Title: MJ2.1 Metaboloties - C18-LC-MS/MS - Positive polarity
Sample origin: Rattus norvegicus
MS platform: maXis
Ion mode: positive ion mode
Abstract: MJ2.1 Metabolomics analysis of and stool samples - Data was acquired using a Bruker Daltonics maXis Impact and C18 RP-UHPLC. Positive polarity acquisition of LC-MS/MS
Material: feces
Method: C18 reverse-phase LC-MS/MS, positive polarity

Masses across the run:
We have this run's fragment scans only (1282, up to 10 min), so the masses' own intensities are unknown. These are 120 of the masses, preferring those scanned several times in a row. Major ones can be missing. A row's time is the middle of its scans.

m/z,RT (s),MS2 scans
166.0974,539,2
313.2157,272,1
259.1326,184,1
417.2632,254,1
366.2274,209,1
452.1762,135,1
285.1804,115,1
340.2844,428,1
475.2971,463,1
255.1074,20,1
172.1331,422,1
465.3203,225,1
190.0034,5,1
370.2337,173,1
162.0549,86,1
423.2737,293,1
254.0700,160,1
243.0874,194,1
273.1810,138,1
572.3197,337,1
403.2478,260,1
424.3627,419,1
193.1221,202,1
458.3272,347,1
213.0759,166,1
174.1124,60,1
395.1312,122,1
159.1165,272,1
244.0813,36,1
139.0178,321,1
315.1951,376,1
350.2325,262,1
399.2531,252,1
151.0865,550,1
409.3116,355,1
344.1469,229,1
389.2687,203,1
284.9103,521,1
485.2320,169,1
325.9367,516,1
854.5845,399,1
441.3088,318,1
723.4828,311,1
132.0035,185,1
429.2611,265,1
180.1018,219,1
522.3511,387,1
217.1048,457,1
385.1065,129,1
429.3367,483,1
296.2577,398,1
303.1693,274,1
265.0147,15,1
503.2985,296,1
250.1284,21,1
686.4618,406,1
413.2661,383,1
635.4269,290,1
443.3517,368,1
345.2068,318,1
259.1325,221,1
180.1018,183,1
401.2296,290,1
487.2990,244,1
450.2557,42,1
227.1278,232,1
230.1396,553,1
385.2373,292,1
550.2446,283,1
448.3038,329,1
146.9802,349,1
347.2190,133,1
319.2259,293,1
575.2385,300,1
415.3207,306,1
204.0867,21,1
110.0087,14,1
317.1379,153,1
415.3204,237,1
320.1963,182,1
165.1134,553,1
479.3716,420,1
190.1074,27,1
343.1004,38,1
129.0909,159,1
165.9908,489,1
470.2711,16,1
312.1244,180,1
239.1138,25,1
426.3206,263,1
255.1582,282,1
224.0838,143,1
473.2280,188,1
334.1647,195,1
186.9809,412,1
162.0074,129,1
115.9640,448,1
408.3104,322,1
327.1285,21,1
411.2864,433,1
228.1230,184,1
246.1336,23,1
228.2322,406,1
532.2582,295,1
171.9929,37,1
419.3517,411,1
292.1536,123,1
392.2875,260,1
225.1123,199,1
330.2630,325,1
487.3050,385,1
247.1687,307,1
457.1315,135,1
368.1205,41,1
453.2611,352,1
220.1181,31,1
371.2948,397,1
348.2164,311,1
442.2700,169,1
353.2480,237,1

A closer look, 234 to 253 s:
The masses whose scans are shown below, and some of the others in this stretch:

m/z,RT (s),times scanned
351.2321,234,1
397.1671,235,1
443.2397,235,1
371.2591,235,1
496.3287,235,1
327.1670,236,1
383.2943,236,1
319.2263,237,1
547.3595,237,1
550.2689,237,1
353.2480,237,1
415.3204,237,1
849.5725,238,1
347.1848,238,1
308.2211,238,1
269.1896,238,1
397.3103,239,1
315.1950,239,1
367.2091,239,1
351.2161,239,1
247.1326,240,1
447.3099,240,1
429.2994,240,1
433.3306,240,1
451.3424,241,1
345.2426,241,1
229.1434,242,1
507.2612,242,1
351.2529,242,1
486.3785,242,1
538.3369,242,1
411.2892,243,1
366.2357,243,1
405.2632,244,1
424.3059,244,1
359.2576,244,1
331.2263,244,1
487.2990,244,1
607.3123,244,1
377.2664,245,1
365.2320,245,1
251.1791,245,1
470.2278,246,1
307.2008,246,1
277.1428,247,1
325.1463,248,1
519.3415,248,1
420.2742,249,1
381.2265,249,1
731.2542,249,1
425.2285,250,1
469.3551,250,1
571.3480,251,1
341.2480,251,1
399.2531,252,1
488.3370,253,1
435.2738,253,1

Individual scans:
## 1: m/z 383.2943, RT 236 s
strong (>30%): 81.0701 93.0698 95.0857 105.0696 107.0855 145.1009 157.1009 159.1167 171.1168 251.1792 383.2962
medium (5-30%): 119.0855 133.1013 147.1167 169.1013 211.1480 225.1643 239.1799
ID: Ion formula C26H39O2+; adduct and structure open. Confidence 1.00. Class: Steroids and steroid derivatives.
Assigned peaks:
  81.0701: C6H9+
  93.0698: C7H9+
  95.0857: C7H11+
  105.0696: C8H9+
  107.0855: C8H11+
  119.0855: C9H11+
  133.1013: C10H13+
  145.1009: C11H13+
  147.1167: C11H15+
  157.1009: C12H13+
  159.1167: C12H15+
  169.1013: C13H13+
  171.1168: C13H15+
  211.1480: C16H19+
  225.1643: C17H21+
  239.1799: C18H23+
  251.1792: C19H23+
  383.2962: C26H39O2+ precursor

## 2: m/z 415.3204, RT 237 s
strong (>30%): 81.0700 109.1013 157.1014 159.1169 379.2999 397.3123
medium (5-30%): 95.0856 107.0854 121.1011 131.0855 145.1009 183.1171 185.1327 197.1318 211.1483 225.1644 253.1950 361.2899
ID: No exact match. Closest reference: 5beta-Bufol, CC(CCCC(C)(O)CO)C1CCC2C3C(O)CC4CC(O)CCC4(C)C3CC(O)C12C ([M+H-2H2O]+ 417.3363), shifted by -2.0157 (-H2). Ion formula C27H43O3+. The formula is firmer than the structure.
Assigned peaks:
  95.0856: C7H11+
  107.0854: C8H11+
  109.1013: C8H13+
  121.1011: C9H13+
  131.0855: C10H11+
  145.1009: C11H13+
  157.1014: C12H13+
  159.1169: C12H15+
  183.1171: C14H15+
  185.1327: C14H17+
  197.1318: C15H17+
  211.1483: C16H19+
  225.1644: C17H21+
  253.1950: C19H25+
  361.2899: C27H37+
  379.2999: C27H39O+

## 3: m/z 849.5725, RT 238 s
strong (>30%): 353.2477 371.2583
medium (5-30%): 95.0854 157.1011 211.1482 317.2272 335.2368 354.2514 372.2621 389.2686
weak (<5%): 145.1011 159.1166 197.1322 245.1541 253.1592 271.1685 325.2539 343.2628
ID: Ion formula C48H81O12+; adduct and structure open. Confidence 1.00. Class: Steroids and steroid derivatives.
Assigned peaks:
  95.0854: C7H11+
  145.1011: C11H13+
  157.1011: C12H13+
  159.1166: C12H15+
  211.1482: C16H19+
  271.1685: C18H23O2+
  317.2272: C24H29+
  325.2539: C23H33O+
  335.2368: C24H31O+
  343.2628: C23H35O2+
  353.2477: C24H33O2+
  371.2583: C24H35O3+
  389.2686: C24H37O4+

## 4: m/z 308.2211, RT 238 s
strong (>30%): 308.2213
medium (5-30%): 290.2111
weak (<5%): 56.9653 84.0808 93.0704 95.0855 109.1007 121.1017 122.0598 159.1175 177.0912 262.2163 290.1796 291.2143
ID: Ion C18H30NO3+, likely [M+H]+ of C18H29NO3; structure open. Confidence 0.97.
Ranked candidates for C18H29NO3 [M+H]+:
  1-hydroxy-12-(5-hydroxy-6-methylpyridin-2-yl)dodecan-6-one, Cc1nc(CCCCCCC(=O)CCCCCO)ccc1O, p=0.06
  12-(4-hydroxyanilino)dodecanoic acid, O=C(O)CCCCCCCCCCCNc1ccc(O)cc1, p=0.04
  O=C(O)CC1(CN2CC3(CCCCC3)CC2=O)CCCCC1, p=0.03
  other, p=0.87
Assigned peaks:
  262.2163: C17H28NO+
  290.2111: C18H28NO2+
  308.2213: C18H30NO3+ precursor

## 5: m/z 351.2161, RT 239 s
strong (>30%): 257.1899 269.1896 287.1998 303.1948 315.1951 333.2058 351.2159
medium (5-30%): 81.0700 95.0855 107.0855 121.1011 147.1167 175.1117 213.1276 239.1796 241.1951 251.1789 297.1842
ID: Ion formula C20H31O5+; adduct and structure open. Confidence 1.00.
Assigned peaks:
  81.0700: C6H9+
  95.0855: C7H11+
  107.0855: C8H11+
  121.1011: C9H13+
  147.1167: C11H15+
  175.1117: C12H15O+
  239.1796: C18H23+
  241.1951: C18H25+
  251.1789: C19H23+
  257.1899: C18H25O+
  269.1896: C19H25O+
  287.1998: C19H27O2+
  297.1842: C20H25O2+
  303.1948: C19H27O3+
  315.1951: C20H27O3+
  333.2058: C20H29O4+
  351.2159: C20H31O5+ precursor

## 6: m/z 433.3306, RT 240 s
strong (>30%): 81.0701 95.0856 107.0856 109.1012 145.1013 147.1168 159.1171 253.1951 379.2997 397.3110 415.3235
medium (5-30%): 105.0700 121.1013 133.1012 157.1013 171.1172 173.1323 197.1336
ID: Ion formula C27H45O4+; adduct and structure open. Confidence 1.00. Class: Steroids and steroid derivatives.
Assigned peaks:
  81.0701: C6H9+
  95.0856: C7H11+
  105.0700: C8H9+
  107.0856: C8H11+
  109.1012: C8H13+
  121.1013: C9H13+
  133.1012: C10H13+
  145.1013: C11H13+
  147.1168: C11H15+
  157.1013: C12H13+
  159.1171: C12H15+
  171.1172: C13H15+
  173.1323: C13H17+
  379.2997: C27H39O+
  397.3110: C27H41O2+

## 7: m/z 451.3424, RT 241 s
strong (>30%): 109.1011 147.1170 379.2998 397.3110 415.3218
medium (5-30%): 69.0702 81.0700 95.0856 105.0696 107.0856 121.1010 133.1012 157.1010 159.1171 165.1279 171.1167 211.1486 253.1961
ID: Ion C27H47O5+, likely [M+H]+ of C27H46O5; structure open. Confidence 0.71. Class: Steroids and steroid derivatives.
Assigned peaks:
  69.0702: C5H9+
  81.0700: C6H9+
  95.0856: C7H11+
  105.0696: C8H9+
  107.0856: C8H11+
  109.1011: C8H13+
  121.1010: C9H13+
  133.1012: C10H13+
  147.1170: C11H15+
  157.1010: C12H13+
  159.1171: C12H15+
  165.1279: C11H17O+
  171.1167: C13H15+
  211.1486: C16H19+
  379.2998: C27H39O+
  397.3110: C27H41O2+
  415.3218: C27H43O3+

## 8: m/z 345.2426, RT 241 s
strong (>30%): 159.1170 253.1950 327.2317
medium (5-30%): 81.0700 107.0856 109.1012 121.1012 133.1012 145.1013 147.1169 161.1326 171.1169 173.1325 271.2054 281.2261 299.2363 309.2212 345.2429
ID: Level 3: related to the [M+H-H2O]+ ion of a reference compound, CC1(C(=O)O)CCCC2(C)C1CCC13CC(CCC21)C1(CO)OC31, with +C2H4 (+28.0313 Da). Ion formula C22H33O3+. The link is tentative.
Assigned peaks:
  81.0700: C6H9+
  107.0856: C8H11+
  109.1012: C8H13+
  121.1012: C9H13+
  133.1012: C10H13+
  145.1013: C11H13+
  147.1169: C11H15+
  159.1170: C12H15+
  161.1326: C12H17+
  171.1169: C13H15+
  173.1325: C13H17+
  253.1950: C19H25+
  271.2054: C19H27O+
  281.2261: C21H29+
  299.2363: C21H31O+
  309.2212: C22H29O+
  327.2317: C22H31O2+
  345.2429: C22H33O3+ precursor

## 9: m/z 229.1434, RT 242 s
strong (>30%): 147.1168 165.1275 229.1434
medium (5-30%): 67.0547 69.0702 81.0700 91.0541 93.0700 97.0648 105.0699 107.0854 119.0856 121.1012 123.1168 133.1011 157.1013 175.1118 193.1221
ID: FA 12:2;O2, C12H20O4, [M+H]+ (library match). (fatty acid).
Assigned peaks:
  67.0547: C5H7+
  69.0702: C5H9+
  81.0700: C6H9+
  91.0541: C7H7+
  93.0700: C7H9+
  97.0648: C6H9O+
  105.0699: C8H9+
  107.0854: C8H11+
  119.0856: C9H11+
  121.1012: C9H13+
  123.1168: C9H15+
  133.1011: C10H13+
  147.1168: C11H15+
  157.1013: C12H13+
  165.1275: C11H17O+
  175.1118: C12H15O+
  193.1221: C12H17O2+
  229.1434: C12H21O4+ precursor

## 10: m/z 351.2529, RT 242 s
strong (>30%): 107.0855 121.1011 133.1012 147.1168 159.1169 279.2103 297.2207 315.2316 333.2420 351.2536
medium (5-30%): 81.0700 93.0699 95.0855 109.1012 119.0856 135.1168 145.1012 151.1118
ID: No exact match. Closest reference: aphidicolin, CC1(CO)C(O)CCC2(C)C1CCC1CC3CC12CCC3(O)CO ([M+H-H2O]+ 321.2424), shifted by +30.0106 (+CH2O). That gives C21H35O4+. The scaffold is a hypothesis.
Assigned peaks:
  81.0700: C6H9+
  93.0699: C7H9+
  95.0855: C7H11+
  107.0855: C8H11+
  109.1012: C8H13+
  119.0856: C9H11+
  121.1011: C9H13+
  133.1012: C10H13+
  135.1168: C10H15+
  145.1012: C11H13+
  147.1168: C11H15+
  151.1118: C10H15O+
  159.1169: C12H15+
  297.2207: C21H29O+
  315.2316: C21H31O2+
  333.2420: C21H33O3+
  351.2536: C21H35O4+ precursor

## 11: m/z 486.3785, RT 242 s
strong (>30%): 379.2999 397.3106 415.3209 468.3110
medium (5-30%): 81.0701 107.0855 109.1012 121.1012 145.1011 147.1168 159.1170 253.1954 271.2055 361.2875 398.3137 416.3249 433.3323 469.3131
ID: Ion C27H52NO6+, likely [M+NH4]+ of C27H48O6; structure open. Confidence 0.98.
Assigned peaks:
  81.0701: C6H9+
  107.0855: C8H11+
  109.1012: C8H13+
  121.1012: C9H13+
  145.1011: C11H13+
  147.1168: C11H15+
  159.1170: C12H15+
  253.1954: C19H25+
  397.3106: C27H41O2+
  415.3209: C27H43O3+
  433.3323: C27H45O4+

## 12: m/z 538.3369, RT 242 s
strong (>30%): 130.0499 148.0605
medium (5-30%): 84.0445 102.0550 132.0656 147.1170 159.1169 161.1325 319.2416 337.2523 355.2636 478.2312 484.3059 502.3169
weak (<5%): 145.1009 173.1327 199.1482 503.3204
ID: Glu-CA, CC(CCC(=O)NC(CCC(=O)O)C(=O)O)C1CCC2C3C(O)CC4CC(O)CCC4(C)C3CC(O)C12C or a close isomer (C29H47NO8, [M+H]+). Confidence 0.94.
Ranked candidates for C29H47NO8 [M+H]+:
  Glu-CA, CC(CCC(=O)NC(CCC(=O)O)C(=O)O)C1CCC2C3C(O)CC4CC(O)CCC4(C)C3CC(O)C12C, p=0.36
  other, p=0.64
Assigned peaks:
  84.0445: C4H6NO+
  102.0550: C4H8NO2+
  130.0499: C5H8NO3+
  132.0656: C5H10NO3+
  145.1009: C11H13+
  147.1170: C11H15+
  148.0605: C5H10NO4+
  159.1169: C12H15+
  161.1325: C12H17+
  173.1327: C13H17+
  199.1482: C15H19+
  355.2636: C24H35O2+
  484.3059: C29H42NO5+
  502.3169: C29H44NO6+

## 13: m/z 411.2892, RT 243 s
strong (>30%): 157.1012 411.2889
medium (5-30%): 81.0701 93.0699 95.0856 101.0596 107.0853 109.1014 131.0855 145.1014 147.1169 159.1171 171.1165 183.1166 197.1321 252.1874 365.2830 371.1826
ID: Ion formula C27H39O3+; adduct and structure open. Confidence 1.00. Class: Steroids and steroid derivatives.
Assigned peaks:
  81.0701: C6H9+
  93.0699: C7H9+
  95.0856: C7H11+
  101.0596: C5H9O2+
  107.0853: C8H11+
  109.1014: C8H13+
  131.0855: C10H11+
  145.1014: C11H13+
  147.1169: C11H15+
  157.1012: C12H13+
  159.1171: C12H15+
  171.1165: C13H15+
  183.1166: C14H15+
  197.1321: C15H17+
  252.1874: C19H24+•
  365.2830: C26H37O+
  411.2889: C27H39O3+ precursor

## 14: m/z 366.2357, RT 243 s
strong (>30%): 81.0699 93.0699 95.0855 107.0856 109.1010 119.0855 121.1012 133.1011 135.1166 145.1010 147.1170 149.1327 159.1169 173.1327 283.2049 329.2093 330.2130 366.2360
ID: Ion formula C21H33O5+; adduct and structure open. The selected precursor is its M+1 isotope peak. Confidence 0.98.

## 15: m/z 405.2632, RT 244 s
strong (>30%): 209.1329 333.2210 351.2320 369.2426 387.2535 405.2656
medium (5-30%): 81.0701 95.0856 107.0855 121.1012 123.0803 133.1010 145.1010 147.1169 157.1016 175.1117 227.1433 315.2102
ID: Ion C24H37O5+, likely [M+H]+ of C24H36O5; structure open. Confidence 0.84. Class: Steroids and steroid derivatives.
Ranked candidates for C24H36O5 [M+H]+:
  12alpha-hydroxy-3,7-diketocholanic acid, CC(CCC(=O)O)C1CCC2C3C(=O)CC4CC(=O)CCC4(C)C3CC(O)C12C, p=0.15
  3alpha,12alpha-Dihydroxy-6-oxo-5beta-chol-7-en-24-oic Acid, CC(CCC(=O)O)C1CCC2C3=CC(=O)C4CC(O)CCC4(C)C3CC(O)C21C, p=0.09
  6,7-diketolithocholic acid, CC(CCC(=O)O)C1CCC2C3C(=O)C(=O)C4CC(O)CCC4(C)C3CCC12C, p=0.04
  3alpha-Hydroxy-1,7-dioxo-5beta-cholan-24-oic Acid, CC(CCC(=O)O)C1CCC2C3C(=O)CC4CC(O)CC(=O)C4(C)C3CCC12C, p=0.04
  2beta,3beta-Dihydroxy-6-oxo-5alpha-chol-7-en-24-oic acid, CC(CCC(=O)O)C1CCC2C3=CC(=O)C4CC(O)C(O)CC4(C)C3CCC21C, p=0.03
  other, p=0.65
Assigned peaks:
  81.0701: C6H9+
  95.0856: C7H11+
  107.0855: C8H11+
  121.1012: C9H13+
  123.0803: C8H11O+
  133.1010: C10H13+
  145.1010: C11H13+
  147.1169: C11H15+
  157.1016: C12H13+
  175.1117: C12H15O+
  209.1329: C16H17+
  227.1433: C16H19O+
  315.2102: C24H27+
  333.2210: C24H29O+
  351.2320: C24H31O2+
  369.2426: C24H33O3+
  387.2535: C24H35O4+
  405.2656: C24H37O5+ precursor

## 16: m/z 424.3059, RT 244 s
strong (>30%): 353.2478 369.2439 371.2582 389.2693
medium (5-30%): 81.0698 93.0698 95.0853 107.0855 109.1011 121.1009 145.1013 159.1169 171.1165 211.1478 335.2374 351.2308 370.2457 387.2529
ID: Ion C24H42NO5+, likely [M+NH4]+ of C24H38O5; structure open. Confidence 1.00. Class: Steroids and steroid derivatives.
Assigned peaks:
  81.0698: C6H9+
  93.0698: C7H9+
  95.0853: C7H11+
  107.0855: C8H11+
  109.1011: C8H13+
  121.1009: C9H13+
  145.1013: C11H13+
  159.1169: C12H15+
  171.1165: C13H15+
  211.1478: C16H19+
  335.2374: C24H31O+
  353.2478: C24H33O2+
  371.2582: C24H35O3+
  389.2693: C24H37O4+

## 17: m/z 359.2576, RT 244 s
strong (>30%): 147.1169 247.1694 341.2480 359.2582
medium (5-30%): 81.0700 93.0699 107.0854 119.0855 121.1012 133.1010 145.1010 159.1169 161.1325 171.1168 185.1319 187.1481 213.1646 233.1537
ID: Ion formula C23H35O3+; adduct and structure open. Confidence 1.00.
Assigned peaks:
  81.0700: C6H9+
  93.0699: C7H9+
  107.0854: C8H11+
  119.0855: C9H11+
  121.1012: C9H13+
  133.1010: C10H13+
  145.1010: C11H13+
  147.1169: C11H15+
  159.1169: C12H15+
  161.1325: C12H17+
  171.1168: C13H15+
  185.1319: C14H17+
  187.1481: C14H19+
  213.1646: C16H21+
  233.1537: C15H21O2+
  247.1694: C16H23O2+
  341.2480: C23H33O2+
  359.2582: C23H35O3+ precursor

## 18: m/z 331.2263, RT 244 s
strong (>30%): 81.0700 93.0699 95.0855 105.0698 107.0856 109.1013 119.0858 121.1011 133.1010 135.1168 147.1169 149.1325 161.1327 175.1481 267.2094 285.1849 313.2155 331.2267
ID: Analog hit: FA 20:4;O | [M+H-H2O]+ | delta +27.9949 | +CO. Ion formula C21H31O3+. Treat the relationship as a lead only.
Assigned peaks:
  81.0700: C6H9+
  93.0699: C7H9+
  95.0855: C7H11+
  105.0698: C8H9+
  107.0856: C8H11+
  109.1013: C8H13+
  119.0858: C9H11+
  121.1011: C9H13+
  133.1010: C10H13+
  135.1168: C10H15+
  147.1169: C11H15+
  149.1325: C11H17+
  161.1327: C12H17+
  175.1481: C13H19+
  285.1849: C19H25O2+
  313.2155: C21H29O2+
  331.2267: C21H31O3+ precursor

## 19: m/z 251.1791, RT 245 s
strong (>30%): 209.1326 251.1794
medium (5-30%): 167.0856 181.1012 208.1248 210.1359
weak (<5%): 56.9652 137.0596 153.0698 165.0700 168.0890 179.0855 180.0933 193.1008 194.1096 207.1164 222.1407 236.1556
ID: Ion formula C19H23+; adduct and structure open. Confidence 1.00.
Assigned peaks:
  167.0856: C13H11+
  181.1012: C14H13+
  208.1248: C16H16+•
  209.1326: C16H17+
  251.1794: C19H23+ precursor

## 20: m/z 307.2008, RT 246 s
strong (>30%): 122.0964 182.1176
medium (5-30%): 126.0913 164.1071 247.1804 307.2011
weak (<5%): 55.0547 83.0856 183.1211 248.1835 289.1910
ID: Best ion formula, uncertain: C17H27N2O3+. Confidence 0.51.
Assigned peaks:
  122.0964: C8H12N+
  126.0913: C7H12NO+
  164.1071: C10H14NO+
  182.1176: C10H16NO2+
  247.1804: C15H23N2O+
  307.2011: C17H27N2O3+ precursor

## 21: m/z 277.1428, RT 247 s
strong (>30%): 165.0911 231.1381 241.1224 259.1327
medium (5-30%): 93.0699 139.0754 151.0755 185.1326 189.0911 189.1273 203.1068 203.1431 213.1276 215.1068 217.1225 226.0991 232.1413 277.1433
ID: Ion C16H21O4+, likely [M+H]+ of C16H20O4; structure open. Confidence 0.85.
Ranked candidates:
  CC1=C(C)C(=O)C(CCC2(C)CCC(=O)O2)=C(C)C1=O as [M+H]+, p=0.21
  CC(=CCC1=C(C)C(=O)C(C)=C(C)C1=O)CCC(=O)O as [M+H]+, p=0.16
  Tocopheronic acid, CC1=C(C)C(=O)C(CCC(C)(O)CCC(=O)O)=C(C)C1=O as [M+H-H2O]+, p=0.07
  other, p=0.56
Assigned peaks:
  93.0699: C7H9+
  139.0754: C8H11O2+
  151.0755: C9H11O2+
  165.0911: C10H13O2+
  185.1326: C14H17+
  189.0911: C12H13O2+
  189.1273: C13H17O+
  203.1068: C13H15O2+
  203.1431: C14H19O+
  213.1276: C15H17O+
  215.1068: C14H15O2+
  217.1225: C14H17O2+
  231.1381: C15H19O2+
  241.1224: C16H17O2+
  259.1327: C16H19O3+
  277.1433: C16H21O4+ precursor

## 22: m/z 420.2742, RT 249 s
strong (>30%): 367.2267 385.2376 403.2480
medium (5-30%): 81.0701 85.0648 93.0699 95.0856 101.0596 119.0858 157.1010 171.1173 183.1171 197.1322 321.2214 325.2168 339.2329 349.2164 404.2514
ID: Formula C24H34O5, ion [M+NH4]+. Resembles Dehydrocholic acid (CC(CCC(=O)O)C1CCC2C3C(=O)CC4CC(=O)CCC4(C)C3CC(=O)C12C) but not peak for peak; possibly an isomer.
Assigned peaks:
  93.0699: C7H9+
  95.0856: C7H11+
  119.0858: C9H11+
  157.1010: C12H13+
  171.1173: C13H15+
  183.1171: C14H15+
  197.1322: C15H17+
  321.2214: C23H29O+
  339.2329: C23H31O2+
  349.2164: C24H29O2+
  367.2267: C24H31O3+
  385.2376: C24H33O4+
  403.2480: C24H35O5+

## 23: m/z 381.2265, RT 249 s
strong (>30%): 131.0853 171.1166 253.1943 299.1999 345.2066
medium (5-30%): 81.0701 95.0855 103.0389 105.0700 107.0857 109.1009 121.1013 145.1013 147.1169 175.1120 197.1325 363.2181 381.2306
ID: Best ion formula, uncertain: C21H33O6+. Confidence 0.78. Class: Steroids and steroid derivatives.
Assigned peaks:
  81.0701: C6H9+
  95.0855: C7H11+
  103.0389: C4H7O3+
  105.0700: C8H9+
  107.0857: C8H11+
  109.1009: C8H13+
  121.1013: C9H13+
  131.0853: C10H11+
  145.1013: C11H13+
  147.1169: C11H15+
  171.1166: C13H15+
  175.1120: C12H15O+
  197.1325: C15H17+
  253.1943: C19H25+
  299.1999: C20H27O2+
  345.2066: C21H29O4+
  363.2181: C21H31O5+
  381.2306: C21H33O6+ precursor

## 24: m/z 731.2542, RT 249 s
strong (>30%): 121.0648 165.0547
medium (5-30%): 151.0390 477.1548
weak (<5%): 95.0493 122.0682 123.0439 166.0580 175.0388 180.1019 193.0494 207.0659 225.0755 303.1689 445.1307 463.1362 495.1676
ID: Best ion formula, uncertain: C36H43O16+. Confidence 0.69.
Assigned peaks:
  121.0648: C8H9O+
  151.0390: C8H7O3+
  165.0547: C9H9O3+
  175.0388: C10H7O3+
  477.1548: C27H25O8+

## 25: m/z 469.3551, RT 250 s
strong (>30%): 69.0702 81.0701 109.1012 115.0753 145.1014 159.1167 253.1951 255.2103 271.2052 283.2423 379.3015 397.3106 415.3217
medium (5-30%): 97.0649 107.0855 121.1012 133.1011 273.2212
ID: Ion C27H49O6+, likely [M+H]+ of C27H48O6; structure open. Confidence 0.96. Class: Steroids and steroid derivatives.
Assigned peaks:
  69.0702: C5H9+
  81.0701: C6H9+
  97.0649: C6H9O+
  107.0855: C8H11+
  109.1012: C8H13+
  115.0753: C6H11O2+
  121.1012: C9H13+
  133.1011: C10H13+
  145.1014: C11H13+
  159.1167: C12H15+
  253.1951: C19H25+
  255.2103: C19H27+
  379.3015: C27H39O+
  397.3106: C27H41O2+
  415.3217: C27H43O3+

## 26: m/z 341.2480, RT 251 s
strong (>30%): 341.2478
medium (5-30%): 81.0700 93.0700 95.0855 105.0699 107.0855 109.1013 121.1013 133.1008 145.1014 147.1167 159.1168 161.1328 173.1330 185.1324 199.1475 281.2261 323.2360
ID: Ion formula C23H33O2+; adduct and structure open. Confidence 1.00. Class: Steroids and steroid derivatives.
Assigned peaks:
  81.0700: C6H9+
  93.0700: C7H9+
  95.0855: C7H11+
  105.0699: C8H9+
  107.0855: C8H11+
  109.1013: C8H13+
  121.1013: C9H13+
  133.1008: C10H13+
  145.1014: C11H13+
  147.1167: C11H15+
  159.1168: C12H15+
  161.1328: C12H17+
  173.1330: C13H17+
  185.1324: C14H17+
  199.1475: C15H19+
  281.2261: C21H29+
  323.2360: C23H31O+
  341.2478: C23H33O2+ precursor

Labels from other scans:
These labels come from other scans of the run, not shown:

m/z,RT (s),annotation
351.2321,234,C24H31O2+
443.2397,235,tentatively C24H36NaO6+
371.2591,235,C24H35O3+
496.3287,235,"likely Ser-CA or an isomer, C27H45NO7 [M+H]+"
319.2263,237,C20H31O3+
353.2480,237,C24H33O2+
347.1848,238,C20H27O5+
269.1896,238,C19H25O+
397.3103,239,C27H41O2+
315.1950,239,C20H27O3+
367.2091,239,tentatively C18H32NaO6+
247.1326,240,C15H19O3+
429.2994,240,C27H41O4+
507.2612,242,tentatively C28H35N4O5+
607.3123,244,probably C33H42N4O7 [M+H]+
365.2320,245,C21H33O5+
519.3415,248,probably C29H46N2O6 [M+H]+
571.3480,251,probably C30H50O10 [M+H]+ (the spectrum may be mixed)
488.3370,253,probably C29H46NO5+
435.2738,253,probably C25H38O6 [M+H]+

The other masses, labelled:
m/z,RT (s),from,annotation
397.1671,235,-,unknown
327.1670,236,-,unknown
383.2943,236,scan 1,C26H39O2+
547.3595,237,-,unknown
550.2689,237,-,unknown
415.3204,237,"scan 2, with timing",probably [M+H-2H2O]+ of the molecule that gives 451.3424 (C27H46O5)
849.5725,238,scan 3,C48H81O12+
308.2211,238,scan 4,probably C18H29NO3 [M+H]+
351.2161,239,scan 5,C20H31O5+
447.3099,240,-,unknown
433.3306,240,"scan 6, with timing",probably [M+H-H2O]+ of the molecule that gives 451.3424 (C27H46O5)
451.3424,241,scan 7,probably C27H46O5 [M+H]+
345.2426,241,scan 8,C22H33O3+
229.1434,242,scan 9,"putatively FA 12:2;O2, C12H20O4 [M+H]+"
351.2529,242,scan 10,C21H35O4+
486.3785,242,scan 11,probably C27H48O6 [M+NH4]+
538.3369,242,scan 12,"Glu-CA or an isomer, C29H47NO8 [M+H]+"
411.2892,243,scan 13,C27H39O3+
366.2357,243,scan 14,perhaps an isotope peak of C21H33O5+
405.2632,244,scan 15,probably C24H36O5 [M+H]+
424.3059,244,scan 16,probably C24H38O5 [M+NH4]+
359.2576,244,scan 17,C23H35O3+
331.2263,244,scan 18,C21H31O3+
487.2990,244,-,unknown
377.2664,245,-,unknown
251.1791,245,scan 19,C19H23+
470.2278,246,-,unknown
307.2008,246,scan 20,tentatively C17H27N2O3+
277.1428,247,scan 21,probably C16H20O4 [M+H]+
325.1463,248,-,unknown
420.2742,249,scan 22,"tentatively Dehydrocholic acid or an isomer, C24H34O5 [M+NH4]+"
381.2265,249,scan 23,tentatively C21H33O6+
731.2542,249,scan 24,tentatively C36H43O16+
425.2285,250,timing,probably [M+Na]+ of the molecule that gives 420.2742 (tentatively Dehydrocholic acid or an isomer)
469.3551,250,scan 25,probably C27H48O6 [M+H]+
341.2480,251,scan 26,C23H33O2+
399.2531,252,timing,probably [M+H-2H2O]+ of the molecule that gives 435.2738 (C25H38O6)

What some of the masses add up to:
- At 241 s, 3 masses probably come from one molecule, C27H46O5: 451.3424 [M+H]+, 433.3306 [M+H-H2O]+ and 415.3204 [M+H-2H2O]+.
- At 249 s, 2 masses probably come from one molecule, tentatively Dehydrocholic acid or an isomer (C24H34O5): 420.2742 [M+NH4]+ and 425.2285 [M+Na]+.
- At 253 s, 2 masses probably come from one molecule, C25H38O6: 435.2738 [M+H]+ and 399.2531 [M+H-2H2O]+.